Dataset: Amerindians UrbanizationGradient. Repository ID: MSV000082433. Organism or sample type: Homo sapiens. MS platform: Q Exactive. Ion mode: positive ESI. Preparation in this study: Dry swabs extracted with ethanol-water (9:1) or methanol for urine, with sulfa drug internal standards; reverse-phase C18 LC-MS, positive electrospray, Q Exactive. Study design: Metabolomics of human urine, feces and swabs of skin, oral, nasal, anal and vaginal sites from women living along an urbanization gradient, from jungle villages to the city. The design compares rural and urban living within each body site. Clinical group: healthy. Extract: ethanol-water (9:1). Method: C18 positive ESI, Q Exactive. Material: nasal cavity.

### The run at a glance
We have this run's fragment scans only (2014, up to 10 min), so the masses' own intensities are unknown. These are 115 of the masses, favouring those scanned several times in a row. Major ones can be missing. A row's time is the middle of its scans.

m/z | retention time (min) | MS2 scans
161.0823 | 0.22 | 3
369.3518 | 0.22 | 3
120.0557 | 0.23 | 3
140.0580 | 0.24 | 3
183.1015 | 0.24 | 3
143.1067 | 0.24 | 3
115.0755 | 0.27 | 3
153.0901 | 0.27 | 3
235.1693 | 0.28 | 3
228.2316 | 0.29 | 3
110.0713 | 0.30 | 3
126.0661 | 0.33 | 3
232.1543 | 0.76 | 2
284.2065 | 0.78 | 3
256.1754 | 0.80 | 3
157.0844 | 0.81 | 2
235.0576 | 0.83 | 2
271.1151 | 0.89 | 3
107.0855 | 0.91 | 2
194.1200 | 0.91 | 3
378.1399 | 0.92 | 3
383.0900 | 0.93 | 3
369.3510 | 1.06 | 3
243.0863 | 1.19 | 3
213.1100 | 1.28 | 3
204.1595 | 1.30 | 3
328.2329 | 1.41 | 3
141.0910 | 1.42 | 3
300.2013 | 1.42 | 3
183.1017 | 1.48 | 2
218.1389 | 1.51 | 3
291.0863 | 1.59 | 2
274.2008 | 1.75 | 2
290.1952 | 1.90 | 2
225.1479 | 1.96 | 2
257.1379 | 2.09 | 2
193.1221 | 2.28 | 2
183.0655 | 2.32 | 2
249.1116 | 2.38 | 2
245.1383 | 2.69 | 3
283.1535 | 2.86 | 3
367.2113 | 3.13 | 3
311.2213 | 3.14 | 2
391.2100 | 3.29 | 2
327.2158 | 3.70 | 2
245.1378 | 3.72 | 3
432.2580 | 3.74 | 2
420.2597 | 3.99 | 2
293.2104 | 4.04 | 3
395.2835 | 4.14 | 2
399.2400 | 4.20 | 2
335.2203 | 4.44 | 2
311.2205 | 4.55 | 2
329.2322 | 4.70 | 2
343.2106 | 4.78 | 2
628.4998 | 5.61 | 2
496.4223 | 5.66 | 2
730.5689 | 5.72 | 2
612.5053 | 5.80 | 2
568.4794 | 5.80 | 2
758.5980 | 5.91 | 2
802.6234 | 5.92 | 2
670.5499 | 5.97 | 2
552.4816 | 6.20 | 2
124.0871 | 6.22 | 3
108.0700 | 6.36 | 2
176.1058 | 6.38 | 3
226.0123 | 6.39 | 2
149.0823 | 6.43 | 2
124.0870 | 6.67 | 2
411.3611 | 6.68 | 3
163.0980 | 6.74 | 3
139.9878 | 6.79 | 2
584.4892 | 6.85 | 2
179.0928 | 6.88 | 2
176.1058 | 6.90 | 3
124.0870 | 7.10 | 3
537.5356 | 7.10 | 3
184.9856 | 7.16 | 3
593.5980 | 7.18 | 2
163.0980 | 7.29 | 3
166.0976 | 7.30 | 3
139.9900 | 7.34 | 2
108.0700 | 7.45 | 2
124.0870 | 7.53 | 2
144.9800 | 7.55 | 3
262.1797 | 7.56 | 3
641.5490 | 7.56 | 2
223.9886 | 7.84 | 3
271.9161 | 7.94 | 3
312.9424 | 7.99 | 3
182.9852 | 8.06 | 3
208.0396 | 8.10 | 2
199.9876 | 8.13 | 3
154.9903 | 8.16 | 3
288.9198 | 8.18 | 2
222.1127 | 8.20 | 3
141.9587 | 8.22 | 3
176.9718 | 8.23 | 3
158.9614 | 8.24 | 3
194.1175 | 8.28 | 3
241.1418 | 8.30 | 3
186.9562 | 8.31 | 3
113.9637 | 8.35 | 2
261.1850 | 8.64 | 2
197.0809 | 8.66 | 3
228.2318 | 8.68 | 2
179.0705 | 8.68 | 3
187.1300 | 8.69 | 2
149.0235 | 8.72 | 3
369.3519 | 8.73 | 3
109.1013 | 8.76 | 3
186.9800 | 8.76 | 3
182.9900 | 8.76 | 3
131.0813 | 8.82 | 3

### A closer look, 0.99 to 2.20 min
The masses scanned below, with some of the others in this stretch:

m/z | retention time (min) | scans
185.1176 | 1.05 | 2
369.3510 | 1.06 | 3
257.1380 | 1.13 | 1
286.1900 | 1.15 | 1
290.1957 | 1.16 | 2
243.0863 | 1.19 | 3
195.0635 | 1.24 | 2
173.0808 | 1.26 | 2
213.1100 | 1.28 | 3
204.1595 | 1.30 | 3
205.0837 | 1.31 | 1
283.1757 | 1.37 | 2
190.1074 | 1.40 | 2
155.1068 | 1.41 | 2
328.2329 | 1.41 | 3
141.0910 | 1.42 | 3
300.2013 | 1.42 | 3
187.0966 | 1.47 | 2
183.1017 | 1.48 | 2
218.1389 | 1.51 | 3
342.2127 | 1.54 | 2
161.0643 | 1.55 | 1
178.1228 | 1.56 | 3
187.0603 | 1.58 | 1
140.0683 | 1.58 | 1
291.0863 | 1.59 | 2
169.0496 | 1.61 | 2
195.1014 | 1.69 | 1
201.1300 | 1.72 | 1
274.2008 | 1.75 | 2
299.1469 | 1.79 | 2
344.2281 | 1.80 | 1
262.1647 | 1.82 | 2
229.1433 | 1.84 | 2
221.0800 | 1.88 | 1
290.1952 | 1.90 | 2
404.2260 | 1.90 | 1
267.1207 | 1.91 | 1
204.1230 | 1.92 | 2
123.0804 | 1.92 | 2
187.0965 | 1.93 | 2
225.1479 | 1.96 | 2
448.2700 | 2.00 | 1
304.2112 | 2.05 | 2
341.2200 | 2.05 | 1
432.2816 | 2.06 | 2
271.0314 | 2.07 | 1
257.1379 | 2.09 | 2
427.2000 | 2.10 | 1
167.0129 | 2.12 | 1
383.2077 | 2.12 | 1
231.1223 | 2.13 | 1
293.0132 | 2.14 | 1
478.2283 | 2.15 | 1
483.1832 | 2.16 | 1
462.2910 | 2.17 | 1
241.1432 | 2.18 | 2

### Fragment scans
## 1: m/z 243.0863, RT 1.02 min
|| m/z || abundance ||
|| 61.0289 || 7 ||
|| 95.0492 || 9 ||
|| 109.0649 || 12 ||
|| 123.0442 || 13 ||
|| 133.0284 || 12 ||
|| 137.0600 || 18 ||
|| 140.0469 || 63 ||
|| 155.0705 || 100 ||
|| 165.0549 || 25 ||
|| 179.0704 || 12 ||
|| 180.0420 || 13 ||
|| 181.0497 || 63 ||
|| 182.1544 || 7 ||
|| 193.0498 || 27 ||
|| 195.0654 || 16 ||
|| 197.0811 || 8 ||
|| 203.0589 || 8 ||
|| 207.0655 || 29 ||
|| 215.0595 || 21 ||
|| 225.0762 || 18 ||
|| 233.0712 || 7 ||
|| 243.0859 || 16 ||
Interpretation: C11H15O6+; most likely C11H14O6 as [M+H]+. No structure assigned. Estimated probability 0.99. Likely class: Organooxygen compounds.
Assigned peaks: 61.0289 = C2H5O2+ loss of C9H10O4; 95.0492 = C6H7O+ loss of C5H8O5; 109.0649 = C7H9O+ loss of C4H6O5; 123.0442 = C7H7O2+ loss of C4H8O4; 133.0284 = C8H5O2+; 137.0600 = C8H9O2+ loss of C3H6O4; 140.0469 = C7H8O3+•; 155.0705 = C8H11O3+ loss of C3H4O3; 165.0549 = C9H9O3+ loss of C2H6O3; 179.0704 = C10H11O3+ loss of CH2O2 + H2O; 180.0420 = C9H8O4+•; 181.0497 = C9H9O4+ loss of C2H6O2; 193.0498 = C10H9O4+; 195.0654 = C10H11O4+ loss of CH4O2; 197.0811 = C10H13O4+ loss of CH2O2; 207.0655 = C11H11O4+ loss of 2 H2O; 225.0762 = C11H13O5+ loss of H2O; 243.0859 = precursor
Candidates for C11H14O6 [M+H]+, with the chance of each: 2,3-dihydroxy-1-(4-hydroxy-3,5-dimethoxyphenyl)propan-1-one, COc1cc(C(=O)C(O)CO)cc(OC)c1O (48%); methyl 2-hydroxy-2-(4-hydroxy-3,5-dimethoxyphenyl)acetate, COC(=O)C(O)c1cc(OC)c(O)c(OC)c1 (4%); something else (48%)

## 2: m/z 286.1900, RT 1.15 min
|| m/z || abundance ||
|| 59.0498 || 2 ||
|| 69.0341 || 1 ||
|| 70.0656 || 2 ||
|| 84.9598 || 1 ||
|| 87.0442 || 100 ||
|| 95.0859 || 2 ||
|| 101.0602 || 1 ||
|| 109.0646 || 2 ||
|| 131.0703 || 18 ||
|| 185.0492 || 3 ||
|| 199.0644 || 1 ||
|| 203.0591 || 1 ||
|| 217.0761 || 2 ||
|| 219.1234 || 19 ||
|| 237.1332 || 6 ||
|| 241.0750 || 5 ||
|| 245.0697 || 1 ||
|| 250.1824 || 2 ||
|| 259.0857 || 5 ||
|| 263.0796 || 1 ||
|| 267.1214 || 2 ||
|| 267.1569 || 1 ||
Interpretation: No formula scored well. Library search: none.

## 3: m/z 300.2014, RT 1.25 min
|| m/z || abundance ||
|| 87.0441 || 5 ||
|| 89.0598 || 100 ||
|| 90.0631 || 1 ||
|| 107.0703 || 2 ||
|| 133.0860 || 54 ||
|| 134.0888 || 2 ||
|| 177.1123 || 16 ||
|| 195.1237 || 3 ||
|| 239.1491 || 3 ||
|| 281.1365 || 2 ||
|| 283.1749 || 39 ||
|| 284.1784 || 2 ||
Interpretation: Best structure, with high confidence: Hexaethylene glycol, OCCOCCOCCOCCOCCOCCO (C12H26O7, [M+NH4]+). Estimated probability 0.95.
Assigned peaks: 87.0441 = C4H7O2+; 89.0598 = C4H9O2+ (*CCOCCO); 133.0860 = C6H13O3+ (*CCOCCOCCO); 283.1749 = C12H27O7+ loss of NH3
Candidates for C12H26O7 [M+NH4]+, with the chance of each: Hexaethylene glycol, OCCOCCOCCOCCOCCOCCO (95%); something else (5%)

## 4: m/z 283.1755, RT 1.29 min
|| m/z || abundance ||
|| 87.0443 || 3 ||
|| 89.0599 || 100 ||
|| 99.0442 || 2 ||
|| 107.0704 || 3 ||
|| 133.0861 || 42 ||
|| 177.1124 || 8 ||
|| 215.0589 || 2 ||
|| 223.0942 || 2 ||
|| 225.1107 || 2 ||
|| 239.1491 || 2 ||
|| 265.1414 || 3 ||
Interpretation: Comes out with scan 3, and together they fit one molecule, C12H26O7, as [M+NH4]+ there and [M+H]+ here. Level 2: Hexaethylene glycol | C12H26O7 | [M+H]+ | OCCOCCOCCOCCOCCOCCO.
Assigned peaks: 87.0443 = C4H7O2+; 89.0599 = C4H9O2+ (*CCOCCO); 133.0861 = C6H13O3+ (*CCOCCOCCO); 177.1124 = C8H17O4+ (*CCOCCOCCOCCO); 239.1491 = C10H23O6+ loss of C2H4O

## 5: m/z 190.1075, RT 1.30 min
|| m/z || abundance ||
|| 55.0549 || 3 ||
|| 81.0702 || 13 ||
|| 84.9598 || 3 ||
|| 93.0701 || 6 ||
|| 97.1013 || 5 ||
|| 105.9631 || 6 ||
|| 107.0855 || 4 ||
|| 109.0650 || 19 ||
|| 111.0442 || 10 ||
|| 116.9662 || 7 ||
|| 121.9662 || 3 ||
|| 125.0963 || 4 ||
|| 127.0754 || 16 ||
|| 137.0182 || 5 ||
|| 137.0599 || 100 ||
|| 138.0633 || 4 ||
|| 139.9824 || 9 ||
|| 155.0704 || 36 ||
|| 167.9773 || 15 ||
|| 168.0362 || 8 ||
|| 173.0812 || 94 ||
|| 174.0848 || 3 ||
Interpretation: Ion formula C8H16NO4+; adduct and structure open. Estimated probability 1.00.
Assigned peaks: 81.0702 = C6H9+ loss of C2H7NO4; 93.0701 = C7H9+; 97.1013 = C7H13+ loss of CH3NO4; 109.0650 = C7H9O+; 111.0442 = C6H7O2+; 127.0754 = C7H11O2+ loss of CH5NO2; 137.0599 = C8H9O2+ loss of 2 H2O + NH3; 155.0704 = C8H11O3+ loss of H2O + NH3; 173.0812 = C8H13O4+ loss of NH3

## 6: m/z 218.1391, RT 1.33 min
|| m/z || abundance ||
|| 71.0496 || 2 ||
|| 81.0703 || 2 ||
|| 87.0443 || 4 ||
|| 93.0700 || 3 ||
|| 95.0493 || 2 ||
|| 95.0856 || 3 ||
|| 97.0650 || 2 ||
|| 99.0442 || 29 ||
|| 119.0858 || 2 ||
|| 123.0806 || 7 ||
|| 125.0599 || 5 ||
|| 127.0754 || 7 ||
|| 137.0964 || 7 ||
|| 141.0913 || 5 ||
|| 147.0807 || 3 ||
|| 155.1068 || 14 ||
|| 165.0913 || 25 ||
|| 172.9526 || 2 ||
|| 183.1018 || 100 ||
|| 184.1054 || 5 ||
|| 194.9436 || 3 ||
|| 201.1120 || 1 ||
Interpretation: C10H20NO4+; most likely C10H16O4 as [M+NH4]+. No structure assigned. Estimated probability 0.99.
Assigned peaks: 87.0443 = C4H7O2+ loss of C6H13NO2; 99.0442 = C5H7O2+ loss of C5H13NO2; 123.0806 = C8H11O+; 125.0599 = C7H9O2+; 127.0754 = C7H11O2+ loss of C3H9NO2; 137.0964 = C9H13O+; 141.0913 = C8H13O2+ loss of C2H7NO2; 155.1068 = C9H15O2+ loss of CH5NO2; 165.0913 = C10H13O2+ loss of 2 H2O + NH3; 183.1018 = C10H15O3+ loss of H2O + NH3
Candidates for C10H16O4 [M+NH4]+, with the chance of each: 6,9-dioxo-decanoic acid, CC(=O)CCC(=O)CCCCC(=O)O (18%); something else (82%)

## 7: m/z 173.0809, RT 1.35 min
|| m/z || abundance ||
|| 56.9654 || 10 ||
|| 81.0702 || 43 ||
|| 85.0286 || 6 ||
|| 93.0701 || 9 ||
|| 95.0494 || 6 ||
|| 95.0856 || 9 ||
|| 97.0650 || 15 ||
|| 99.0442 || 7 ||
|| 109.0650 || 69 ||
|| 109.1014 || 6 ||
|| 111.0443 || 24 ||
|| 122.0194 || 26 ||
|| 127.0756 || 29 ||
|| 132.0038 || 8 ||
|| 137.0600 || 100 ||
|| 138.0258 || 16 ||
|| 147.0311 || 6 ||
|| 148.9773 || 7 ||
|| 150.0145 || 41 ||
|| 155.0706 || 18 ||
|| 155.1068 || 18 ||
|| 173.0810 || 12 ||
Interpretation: Ion formula C8H13O4+; adduct and structure open. Estimated probability 0.99.
Assigned peaks: 81.0702 = C6H9+ loss of C2H4O4; 85.0286 = C4H5O2+ loss of C4H8O2; 93.0701 = C7H9+ loss of CH4O4; 95.0494 = C6H7O+ loss of C2H6O3; 95.0856 = C7H11+ loss of CH2O4; 97.0650 = C6H9O+ loss of C2H4O3; 99.0442 = C5H7O2+ loss of C3H6O2; 109.0650 = C7H9O+ loss of CH2O2 + H2O; 111.0443 = C6H7O2+ loss of C2H6O2; 127.0756 = C7H11O2+ loss of CH2O2; 137.0600 = C8H9O2+ loss of 2 H2O; 155.0706 = C8H11O3+ loss of H2O; 173.0810 = precursor

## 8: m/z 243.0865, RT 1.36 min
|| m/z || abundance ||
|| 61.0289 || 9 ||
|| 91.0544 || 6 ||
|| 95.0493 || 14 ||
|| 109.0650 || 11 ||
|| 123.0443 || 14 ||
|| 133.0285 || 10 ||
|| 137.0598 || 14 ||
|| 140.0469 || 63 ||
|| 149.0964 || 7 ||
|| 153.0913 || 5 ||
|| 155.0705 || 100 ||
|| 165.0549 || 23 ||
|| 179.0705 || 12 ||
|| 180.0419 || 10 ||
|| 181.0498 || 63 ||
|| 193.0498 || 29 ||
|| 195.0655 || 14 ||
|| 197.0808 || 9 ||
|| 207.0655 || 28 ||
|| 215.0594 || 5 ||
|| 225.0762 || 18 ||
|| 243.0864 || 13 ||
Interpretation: C11H15O6+; most likely C11H14O6 as [M+H]+. No structure assigned. Estimated probability 0.99.
Assigned peaks: 61.0289 = C2H5O2+ loss of C9H10O4; 91.0544 = C7H7+ loss of C4H8O6; 95.0493 = C6H7O+ loss of C5H8O5; 109.0650 = C7H9O+ loss of C4H6O5; 123.0443 = C7H7O2+ loss of C4H8O4; 133.0285 = C8H5O2+; 137.0598 = C8H9O2+ loss of C3H6O4; 140.0469 = C7H8O3+•; 153.0913 = C9H13O2+ loss of C2H2O4; 155.0705 = C8H11O3+ loss of C3H4O3; 165.0549 = C9H9O3+ loss of C2H6O3; 179.0705 = C10H11O3+ loss of CH2O2 + H2O; 181.0498 = C9H9O4+ loss of C2H6O2; 193.0498 = C10H9O4+; 195.0655 = C10H11O4+ loss of CH4O2; 197.0808 = C10H13O4+ loss of CH2O2; 207.0655 = C11H11O4+ loss of 2 H2O; 225.0762 = C11H13O5+ loss of H2O; 243.0864 = precursor
Candidates for C11H14O6 [M+H]+, with the chance of each: 2,3-dihydroxy-1-(4-hydroxy-3,5-dimethoxyphenyl)propan-1-one, COc1cc(C(=O)C(O)CO)cc(OC)c1O (48%); methyl 2-hydroxy-2-(4-hydroxy-3,5-dimethoxyphenyl)acetate, COC(=O)C(O)c1cc(OC)c(O)c(OC)c1 (4%); something else (48%)

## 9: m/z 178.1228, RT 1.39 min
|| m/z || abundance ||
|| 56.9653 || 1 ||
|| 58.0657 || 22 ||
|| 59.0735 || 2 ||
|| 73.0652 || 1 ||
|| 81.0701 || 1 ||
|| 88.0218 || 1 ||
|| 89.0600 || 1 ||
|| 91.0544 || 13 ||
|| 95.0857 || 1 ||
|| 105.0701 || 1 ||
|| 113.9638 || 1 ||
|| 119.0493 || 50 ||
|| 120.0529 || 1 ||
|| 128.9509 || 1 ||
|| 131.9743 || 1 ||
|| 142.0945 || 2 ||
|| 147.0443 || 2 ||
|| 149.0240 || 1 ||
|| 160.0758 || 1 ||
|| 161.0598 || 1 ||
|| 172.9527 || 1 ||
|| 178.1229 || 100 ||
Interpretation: Ion formula C11H16NO+; adduct and structure open. Estimated probability 1.00.
Assigned peaks: 58.0657 = C3H8N+ loss of C8H8O; 91.0544 = C7H7+ loss of C4H9NO; 119.0493 = C8H7O+ loss of C3H9N; 178.1229 = precursor
Candidates for C11H16NO [M]+, with the chance of each: (3-formylphenyl)methyl-trimethylazanium, C[N+](C)(C)Cc1cccc(C=O)c1 (31%); (2-formylphenyl)methyl-trimethylazanium, C[N+](C)(C)Cc1ccccc1C=O (27%); trimethyl(phenacyl)azanium, C[N+](C)(C)CC(=O)c1ccccc1 (16%); (4-formylphenyl)methyl-trimethylazanium, C[N+](C)(C)Cc1ccc(C=O)cc1 (4%); something else (22%)

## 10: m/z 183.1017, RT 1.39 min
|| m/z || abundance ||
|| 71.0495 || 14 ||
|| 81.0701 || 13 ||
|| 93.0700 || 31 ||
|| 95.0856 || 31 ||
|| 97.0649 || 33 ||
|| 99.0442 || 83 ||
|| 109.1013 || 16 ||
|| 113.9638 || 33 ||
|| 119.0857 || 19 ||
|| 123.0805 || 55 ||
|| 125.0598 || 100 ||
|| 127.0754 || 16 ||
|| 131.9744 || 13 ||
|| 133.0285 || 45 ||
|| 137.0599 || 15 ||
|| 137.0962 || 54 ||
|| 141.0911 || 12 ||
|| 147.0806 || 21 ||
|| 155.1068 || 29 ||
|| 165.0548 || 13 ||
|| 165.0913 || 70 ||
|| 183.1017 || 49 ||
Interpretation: Comes out with scan 6, and the two masses fit one molecule, C10H16O4, as [M+NH4]+ there and [M+H-H2O]+ here. So this ion is probably C10H15O3+.
Assigned peaks: 71.0495 = C4H7O+ loss of C6H8O2; 81.0701 = C6H9+ loss of C4H6O3; 93.0700 = C7H9+ loss of C3H6O3; 95.0856 = C7H11+ loss of C3H4O3; 97.0649 = C6H9O+ loss of C4H6O2; 99.0442 = C5H7O2+ loss of C5H8O; 109.1013 = C8H13+ loss of C2H2O3; 119.0857 = C9H11+ loss of CH2O2 + H2O; 123.0805 = C8H11O+ loss of C2H4O2; 125.0598 = C7H9O2+ loss of C3H6O; 127.0754 = C7H11O2+ loss of C3H4O; 137.0599 = C8H9O2+ loss of C2H6O; 137.0962 = C9H13O+ loss of CH2O2; 141.0911 = C8H13O2+ loss of C2H2O; 147.0806 = C10H11O+ loss of 2 H2O; 155.1068 = C9H15O2+ loss of CO; 165.0913 = C10H13O2+ loss of H2O; 183.1017 = precursor

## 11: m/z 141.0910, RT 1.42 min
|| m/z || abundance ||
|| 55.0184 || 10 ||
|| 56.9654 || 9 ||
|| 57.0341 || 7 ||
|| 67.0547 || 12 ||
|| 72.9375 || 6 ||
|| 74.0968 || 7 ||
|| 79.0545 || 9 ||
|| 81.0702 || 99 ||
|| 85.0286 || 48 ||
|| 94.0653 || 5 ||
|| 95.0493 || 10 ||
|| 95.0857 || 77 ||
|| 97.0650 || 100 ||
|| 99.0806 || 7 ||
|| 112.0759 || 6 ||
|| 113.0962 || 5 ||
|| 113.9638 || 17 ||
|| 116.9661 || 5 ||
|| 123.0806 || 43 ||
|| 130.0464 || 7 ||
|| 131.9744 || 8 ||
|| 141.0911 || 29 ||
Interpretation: Ion formula C8H13O2+; adduct and structure open. Estimated probability 1.00.
Assigned peaks: 55.0184 = C3H3O+ loss of C5H10O; 57.0341 = C3H5O+ loss of C5H8O; 67.0547 = C5H7+ loss of C3H6O2; 79.0545 = C6H7+ loss of C2H6O2; 81.0702 = C6H9+ loss of C2H4O2; 85.0286 = C4H5O2+ loss of C4H8; 95.0493 = C6H7O+ loss of C2H6O; 95.0857 = C7H11+ loss of CH2O2; 97.0650 = C6H9O+ loss of C2H4O; 99.0806 = C6H11O+ loss of C2H2O; 113.0962 = C7H13O+ loss of CO; 123.0806 = C8H11O+ loss of H2O; 141.0911 = precursor

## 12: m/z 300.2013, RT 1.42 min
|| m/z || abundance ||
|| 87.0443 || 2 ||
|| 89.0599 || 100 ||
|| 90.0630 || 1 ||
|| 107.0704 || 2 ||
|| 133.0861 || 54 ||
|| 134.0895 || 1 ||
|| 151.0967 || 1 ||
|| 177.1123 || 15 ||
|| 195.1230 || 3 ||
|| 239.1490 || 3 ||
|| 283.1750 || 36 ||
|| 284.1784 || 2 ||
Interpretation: Best structure, with high confidence: Hexaethylene glycol, OCCOCCOCCOCCOCCOCCO (C12H26O7, [M+NH4]+). Estimated probability 0.95.
Assigned peaks: 89.0599 = C4H9O2+ (*CCOCCO); 133.0861 = C6H13O3+ (*CCOCCOCCO); 283.1750 = C12H27O7+ loss of NH3
Candidates for C12H26O7 [M+NH4]+, with the chance of each: Hexaethylene glycol, OCCOCCOCCOCCOCCOCCO (95%); something else (5%)

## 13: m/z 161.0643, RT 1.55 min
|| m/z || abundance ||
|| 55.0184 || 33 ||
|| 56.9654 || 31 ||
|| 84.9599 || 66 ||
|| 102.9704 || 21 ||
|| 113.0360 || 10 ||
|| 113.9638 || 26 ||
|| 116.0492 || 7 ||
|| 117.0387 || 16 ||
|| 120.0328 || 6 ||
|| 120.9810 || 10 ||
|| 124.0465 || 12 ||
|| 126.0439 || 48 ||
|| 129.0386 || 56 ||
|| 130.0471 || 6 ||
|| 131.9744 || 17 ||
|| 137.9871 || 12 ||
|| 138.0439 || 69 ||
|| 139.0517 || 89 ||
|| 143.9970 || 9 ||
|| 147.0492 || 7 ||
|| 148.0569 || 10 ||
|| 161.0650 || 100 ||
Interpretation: Mass differences fit CH4O to 129.0386. Small ions: 55.0184 C3H3O+. No formula scored well. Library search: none.

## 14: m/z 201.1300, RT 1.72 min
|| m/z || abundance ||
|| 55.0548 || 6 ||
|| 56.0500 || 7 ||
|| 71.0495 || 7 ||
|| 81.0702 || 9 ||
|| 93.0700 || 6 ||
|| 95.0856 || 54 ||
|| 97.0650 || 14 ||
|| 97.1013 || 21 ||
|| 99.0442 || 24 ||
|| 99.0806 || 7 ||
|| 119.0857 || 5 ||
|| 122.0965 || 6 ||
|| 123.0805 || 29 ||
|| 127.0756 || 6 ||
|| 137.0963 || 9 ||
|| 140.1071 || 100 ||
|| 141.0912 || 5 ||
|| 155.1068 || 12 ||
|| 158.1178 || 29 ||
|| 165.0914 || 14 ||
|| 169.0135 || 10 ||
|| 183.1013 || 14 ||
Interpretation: Small ions: 99.0806 C6H11O+, 97.1013 C7H13+, 97.0650 C6H9O+, 95.0856 C7H11+, 81.0702 C6H9+, 71.0495 C4H7O+, 55.0548 C4H7+. No formula scored well. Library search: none.

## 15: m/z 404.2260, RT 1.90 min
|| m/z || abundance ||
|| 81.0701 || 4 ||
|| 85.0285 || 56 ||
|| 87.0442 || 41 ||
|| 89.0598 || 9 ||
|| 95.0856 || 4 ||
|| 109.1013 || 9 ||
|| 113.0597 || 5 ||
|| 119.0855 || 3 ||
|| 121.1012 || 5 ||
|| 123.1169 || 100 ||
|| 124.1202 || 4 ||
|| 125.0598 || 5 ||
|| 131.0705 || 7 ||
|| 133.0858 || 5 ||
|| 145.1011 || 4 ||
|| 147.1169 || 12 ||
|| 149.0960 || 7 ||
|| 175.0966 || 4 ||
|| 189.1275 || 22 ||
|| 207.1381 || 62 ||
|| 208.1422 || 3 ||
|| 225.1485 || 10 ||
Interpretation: [M+NH4]+ of C19H30O8; a weak lead is CC(=O)C=C(O)C1=C(C)CC(OC2OC(CO)C(O)C(O)C2O)CC1(C)C or something close to it. Estimated probability 0.51. Likely class: Prenol lipids.
Assigned peaks: 85.0285 = C4H5O2+; 87.0442 = C4H7O2+; 89.0598 = C4H9O2+; 109.1013 = C8H13+; 113.0597 = C6H9O2+; 123.1169 = C9H15+; 125.0598 = C7H9O2+; 131.0705 = C6H11O3+; 133.0858 = C6H13O3+; 147.1169 = C11H15+; 149.0960 = C10H13O+; 189.1275 = C13H17O+; 207.1381 = C13H19O2+ loss of C6H15NO6; 225.1485 = C13H21O3+ loss of C6H13NO5
Candidates for C19H30O8 [M+NH4]+, with the chance of each: CC(=O)C=C(O)C1=C(C)CC(OC2OC(CO)C(O)C(O)C2O)CC1(C)C (30%); CC(=O)C=CC12OC1(C)CC(OC1OC(CO)C(O)C(O)C1O)CC2(C)C (5%); Citroside A, CC(=O)C=C=C1C(C)(C)CC(O)CC1(C)OC1OC(CO)C(O)C(O)C1O (4%); something else (61%)

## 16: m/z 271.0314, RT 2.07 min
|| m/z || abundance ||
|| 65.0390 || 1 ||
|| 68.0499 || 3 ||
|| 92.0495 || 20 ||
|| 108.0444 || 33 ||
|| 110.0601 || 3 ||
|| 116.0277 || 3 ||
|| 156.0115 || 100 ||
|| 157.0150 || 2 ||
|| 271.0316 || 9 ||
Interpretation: [M+H]+ of sulfamethizole (C9H10N4O2S2); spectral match. Cc1nnc(NS(=O)(=O)c2ccc(N)cc2)s1.
Assigned peaks: 92.0495 = C6H6N+ (*c1ccc(N)cc1); 108.0444 = C6H6NO+ loss of C3H5N3OS2; 110.0601 = C6H8NO+ loss of C3H3N3OS2; 116.0277 = C3H6N3S+ loss of C6H5NO2S; 156.0115 = C6H6NO2S+ (*S(=O)(=O)c1ccc(N)cc1); 271.0316 = precursor

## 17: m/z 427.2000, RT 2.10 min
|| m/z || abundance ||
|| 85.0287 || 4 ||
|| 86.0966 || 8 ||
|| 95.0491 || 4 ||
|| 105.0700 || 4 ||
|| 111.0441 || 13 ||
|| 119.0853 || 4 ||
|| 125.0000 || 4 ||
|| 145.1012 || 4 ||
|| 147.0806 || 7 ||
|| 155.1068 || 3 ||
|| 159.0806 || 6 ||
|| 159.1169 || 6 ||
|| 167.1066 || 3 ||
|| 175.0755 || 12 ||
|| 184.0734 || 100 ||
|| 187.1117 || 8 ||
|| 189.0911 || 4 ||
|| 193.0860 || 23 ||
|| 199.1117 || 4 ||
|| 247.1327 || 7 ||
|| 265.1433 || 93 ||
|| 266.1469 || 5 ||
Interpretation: Likely calcium adduct ion: CaC18H33N3O6+. Estimated probability 0.51.

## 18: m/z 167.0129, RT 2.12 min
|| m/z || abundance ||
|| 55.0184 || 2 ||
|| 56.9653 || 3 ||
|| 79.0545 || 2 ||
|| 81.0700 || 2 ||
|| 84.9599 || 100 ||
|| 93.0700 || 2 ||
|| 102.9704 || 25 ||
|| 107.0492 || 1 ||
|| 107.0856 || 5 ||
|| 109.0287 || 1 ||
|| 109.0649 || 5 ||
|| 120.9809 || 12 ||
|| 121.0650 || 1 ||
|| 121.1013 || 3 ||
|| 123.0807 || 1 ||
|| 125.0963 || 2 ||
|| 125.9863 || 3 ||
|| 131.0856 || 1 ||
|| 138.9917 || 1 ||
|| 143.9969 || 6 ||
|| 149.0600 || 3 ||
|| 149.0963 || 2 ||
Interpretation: Likely inorganic or metal-containing ion. Estimated probability 0.80.

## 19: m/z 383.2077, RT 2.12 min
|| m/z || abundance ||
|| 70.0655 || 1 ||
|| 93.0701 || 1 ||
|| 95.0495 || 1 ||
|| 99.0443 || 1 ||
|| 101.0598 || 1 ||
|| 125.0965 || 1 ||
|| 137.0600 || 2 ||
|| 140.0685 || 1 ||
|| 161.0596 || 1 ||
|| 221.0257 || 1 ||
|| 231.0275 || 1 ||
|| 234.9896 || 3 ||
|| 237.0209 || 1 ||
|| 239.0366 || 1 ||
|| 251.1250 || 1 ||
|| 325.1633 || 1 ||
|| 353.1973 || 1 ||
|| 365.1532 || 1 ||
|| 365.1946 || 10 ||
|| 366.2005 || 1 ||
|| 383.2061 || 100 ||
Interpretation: Tentative composition C20H31O7+. This scan alone may not settle the call. Estimated probability 0.61.
Assigned peaks: 93.0701 = C7H9+; 95.0495 = C6H7O+; 99.0443 = C5H7O2+; 101.0598 = C5H9O2+; 137.0600 = C8H9O2+; 161.0596 = C10H9O2+; 353.1973 = C19H29O6+ loss of CH2O; 365.1946 = C20H29O6+ loss of H2O; 383.2061 = precursor

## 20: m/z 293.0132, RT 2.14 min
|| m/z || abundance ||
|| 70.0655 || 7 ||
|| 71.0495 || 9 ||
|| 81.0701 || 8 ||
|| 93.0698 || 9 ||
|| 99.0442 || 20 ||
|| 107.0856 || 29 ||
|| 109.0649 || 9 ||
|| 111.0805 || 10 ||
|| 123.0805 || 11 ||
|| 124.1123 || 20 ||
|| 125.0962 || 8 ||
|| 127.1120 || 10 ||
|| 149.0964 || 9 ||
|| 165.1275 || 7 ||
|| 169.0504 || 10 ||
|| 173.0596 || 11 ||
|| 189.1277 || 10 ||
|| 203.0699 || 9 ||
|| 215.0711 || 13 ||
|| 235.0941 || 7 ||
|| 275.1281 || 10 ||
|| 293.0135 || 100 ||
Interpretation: Elutes with scan 16, and the two masses fit one molecule, C9H10N4O2S2, as [M+H]+ there and [M+Na]+ here. So this ion is probably C9H10N4NaO2S2+.

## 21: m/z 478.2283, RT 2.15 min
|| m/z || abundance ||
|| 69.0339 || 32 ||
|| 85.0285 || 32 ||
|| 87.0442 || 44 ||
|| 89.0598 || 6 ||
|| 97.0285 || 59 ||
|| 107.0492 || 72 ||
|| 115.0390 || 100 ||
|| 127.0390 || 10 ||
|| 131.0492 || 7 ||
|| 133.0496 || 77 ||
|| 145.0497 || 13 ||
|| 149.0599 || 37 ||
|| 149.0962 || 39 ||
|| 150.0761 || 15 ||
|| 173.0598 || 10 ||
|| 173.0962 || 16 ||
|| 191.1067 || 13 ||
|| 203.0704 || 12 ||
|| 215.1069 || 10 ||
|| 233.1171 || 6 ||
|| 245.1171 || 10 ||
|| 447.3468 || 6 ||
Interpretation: [M+NH4]+ of C21H32O11; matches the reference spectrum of CC(CCc1ccc(O)cc1)OC1OC(COC2OCC(O)(CO)C2O)C(O)C(O)C1O. No standard was run, so an isomer is possible.
Assigned peaks: 69.0339 = C4H5O+; 85.0285 = C4H5O2+; 87.0442 = C4H7O2+; 97.0285 = C5H5O2+; 107.0492 = C7H7O+; 115.0390 = C5H7O3+; 127.0390 = C6H7O3+; 131.0492 = C9H7O+; 133.0496 = C5H9O4+; 145.0497 = C6H9O4+; 149.0599 = C9H9O2+; 149.0962 = C10H13O+; 150.0761 = C5H12NO4+; 173.0598 = C11H9O2+; 173.0962 = C12H13O+; 191.1067 = C12H15O2+; 203.0704 = C12H11O3+; 215.1069 = C14H15O2+; 233.1171 = C14H17O3+; 245.1171 = C15H17O3+

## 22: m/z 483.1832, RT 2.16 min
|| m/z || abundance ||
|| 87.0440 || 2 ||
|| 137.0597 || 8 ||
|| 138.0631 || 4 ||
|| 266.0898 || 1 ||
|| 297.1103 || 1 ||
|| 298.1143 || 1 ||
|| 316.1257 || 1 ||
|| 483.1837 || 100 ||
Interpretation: Appears at about the same time as scan 21, and together they fit one molecule, C21H32O11, as [M+NH4]+ there and [M+Na]+ here. So this ion is probably C21H32NaO11+.
Assigned peaks: 87.0440 = C4H7O2+; 137.0597 = C8H9O2+; 483.1837 = precursor

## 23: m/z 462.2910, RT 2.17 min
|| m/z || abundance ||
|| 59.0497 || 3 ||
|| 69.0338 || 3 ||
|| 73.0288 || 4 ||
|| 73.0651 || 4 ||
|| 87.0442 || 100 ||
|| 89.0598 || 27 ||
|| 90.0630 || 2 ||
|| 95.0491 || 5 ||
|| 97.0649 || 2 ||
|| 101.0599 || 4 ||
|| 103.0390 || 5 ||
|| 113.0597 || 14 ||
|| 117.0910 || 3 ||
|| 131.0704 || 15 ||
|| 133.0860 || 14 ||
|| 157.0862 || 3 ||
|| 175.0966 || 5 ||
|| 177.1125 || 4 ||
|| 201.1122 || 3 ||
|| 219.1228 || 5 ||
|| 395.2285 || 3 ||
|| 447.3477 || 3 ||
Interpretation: C19H44NO11+; most likely C19H40O11 as [M+NH4]+. No structure assigned. Estimated probability 0.75.
Assigned peaks: 73.0288 = C3H5O2+; 87.0442 = C4H7O2+; 89.0598 = C4H9O2+; 95.0491 = C6H7O+; 101.0599 = C5H9O2+; 103.0390 = C4H7O3+; 113.0597 = C6H9O2+; 131.0704 = C6H11O3+; 133.0860 = C6H13O3+; 175.0966 = C8H15O4+; 177.1125 = C8H17O4+; 219.1228 = C10H19O5+
Candidates for C19H40O11 [M+NH4]+, with the chance of each: COC(O)COCCOCCOCCOCCOCCOCCOCCOCCO (18%); OCCOCCOCCOCCOCCOCCOCCOCCOCCOCO (5%); something else (77%)

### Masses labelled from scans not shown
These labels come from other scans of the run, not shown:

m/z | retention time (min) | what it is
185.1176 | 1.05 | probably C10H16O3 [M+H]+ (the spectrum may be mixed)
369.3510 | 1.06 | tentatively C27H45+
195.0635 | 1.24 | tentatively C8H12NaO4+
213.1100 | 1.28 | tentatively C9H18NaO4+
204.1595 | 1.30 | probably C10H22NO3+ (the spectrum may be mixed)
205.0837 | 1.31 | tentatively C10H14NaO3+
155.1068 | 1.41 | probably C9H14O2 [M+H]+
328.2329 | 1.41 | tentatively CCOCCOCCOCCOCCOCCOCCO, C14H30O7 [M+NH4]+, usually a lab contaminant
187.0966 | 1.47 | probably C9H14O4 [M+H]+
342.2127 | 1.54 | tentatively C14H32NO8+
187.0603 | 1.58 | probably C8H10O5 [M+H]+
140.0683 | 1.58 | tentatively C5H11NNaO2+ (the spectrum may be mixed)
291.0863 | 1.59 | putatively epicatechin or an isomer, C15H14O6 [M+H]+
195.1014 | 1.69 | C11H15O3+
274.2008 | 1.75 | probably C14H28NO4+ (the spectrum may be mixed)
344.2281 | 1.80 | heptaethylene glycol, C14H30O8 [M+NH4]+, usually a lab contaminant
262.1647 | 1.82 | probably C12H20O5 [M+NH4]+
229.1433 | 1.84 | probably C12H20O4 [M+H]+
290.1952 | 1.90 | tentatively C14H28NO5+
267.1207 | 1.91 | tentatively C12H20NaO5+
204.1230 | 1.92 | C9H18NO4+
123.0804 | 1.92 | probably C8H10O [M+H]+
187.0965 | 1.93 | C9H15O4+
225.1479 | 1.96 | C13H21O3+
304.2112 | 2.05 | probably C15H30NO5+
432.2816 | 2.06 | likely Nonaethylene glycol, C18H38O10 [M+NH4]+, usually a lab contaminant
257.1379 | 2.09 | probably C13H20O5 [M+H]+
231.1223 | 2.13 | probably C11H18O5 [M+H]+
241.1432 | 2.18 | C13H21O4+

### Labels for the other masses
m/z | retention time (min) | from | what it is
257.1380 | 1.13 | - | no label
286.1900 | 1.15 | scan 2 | no label
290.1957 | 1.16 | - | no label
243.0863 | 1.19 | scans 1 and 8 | probably C11H14O6 [M+H]+
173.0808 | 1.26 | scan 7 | C8H13O4+
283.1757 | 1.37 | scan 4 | putatively Hexaethylene glycol, C12H26O7 [M+H]+, usually a lab contaminant
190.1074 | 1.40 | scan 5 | C8H16NO4+
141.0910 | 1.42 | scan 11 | C8H13O2+
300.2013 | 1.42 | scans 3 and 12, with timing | probably [M+NH4]+ of the molecule that gives 283.1757 (putatively Hexaethylene glycol), usually a lab contaminant
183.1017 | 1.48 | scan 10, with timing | probably [M+H-H2O]+ of the molecule that gives 218.1389 (C10H16O4)
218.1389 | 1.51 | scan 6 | probably C10H16O4 [M+NH4]+
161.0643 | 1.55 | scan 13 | no label
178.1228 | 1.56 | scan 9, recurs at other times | C11H16NO+ (perhaps background, or a peak's tail)
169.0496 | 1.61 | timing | probably [M+H-H2O]+ of the molecule that gives 187.0603 (C8H10O5)
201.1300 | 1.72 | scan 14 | no label
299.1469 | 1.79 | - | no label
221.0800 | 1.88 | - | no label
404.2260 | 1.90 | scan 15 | tentatively CC(=O)C=C(O)C1=C(C)CC(OC2OC(CO)C(O)C(O)C2O)CC1(C)C or an isomer, C19H30O8 [M+NH4]+
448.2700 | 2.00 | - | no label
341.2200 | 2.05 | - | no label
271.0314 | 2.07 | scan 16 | putatively sulfamethizole, C9H10N4O2S2 [M+H]+, often an added standard
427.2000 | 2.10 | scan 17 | probably a calcium adduct ion
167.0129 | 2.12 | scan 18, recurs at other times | probably an inorganic or metal-containing ion (perhaps background, or a peak's tail)
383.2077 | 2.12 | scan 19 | tentatively C20H31O7+
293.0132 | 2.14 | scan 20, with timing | probably [M+Na]+ of the molecule that gives 271.0314 (putatively sulfamethizole), often an added standard
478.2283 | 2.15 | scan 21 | putatively CC(CCc1ccc(O)cc1)OC1OC(COC2OCC(O)(CO)C2O)C(O)C(O)C1O or an isomer, C21H32O11 [M+NH4]+
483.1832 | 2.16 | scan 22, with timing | probably [M+Na]+ of the molecule that gives 478.2283 (C21H32O11)
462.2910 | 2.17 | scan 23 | probably C19H40O11 [M+NH4]+

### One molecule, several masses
- At 1.37 min, 2 masses probably come from one molecule, putatively Hexaethylene glycol (C12H26O7), usually a lab contaminant: 283.1757 [M+H]+ and 300.2013 [M+NH4]+.
- At 1.51 min, 2 masses probably come from one molecule, C10H16O4: 218.1389 [M+NH4]+ and 183.1017 [M+H-H2O]+.
- At 1.58 min, 2 masses probably come from one molecule, C8H10O5: 187.0603 [M+H]+ and 169.0496 [M+H-H2O]+.
- At 2.07 min, 2 masses probably come from one molecule, putatively sulfamethizole (C9H10N4O2S2), often an added standard: 271.0314 [M+H]+ and 293.0132 [M+Na]+.
- At 2.15 min, 2 masses probably come from one molecule, putatively CC(CCc1ccc(O)cc1)OC1OC(COC2OCC(O)(CO)C2O)C(O)C(O)C1O or an isomer (C21H32O11): 478.2283 [M+NH4]+ and 483.1832 [M+Na]+.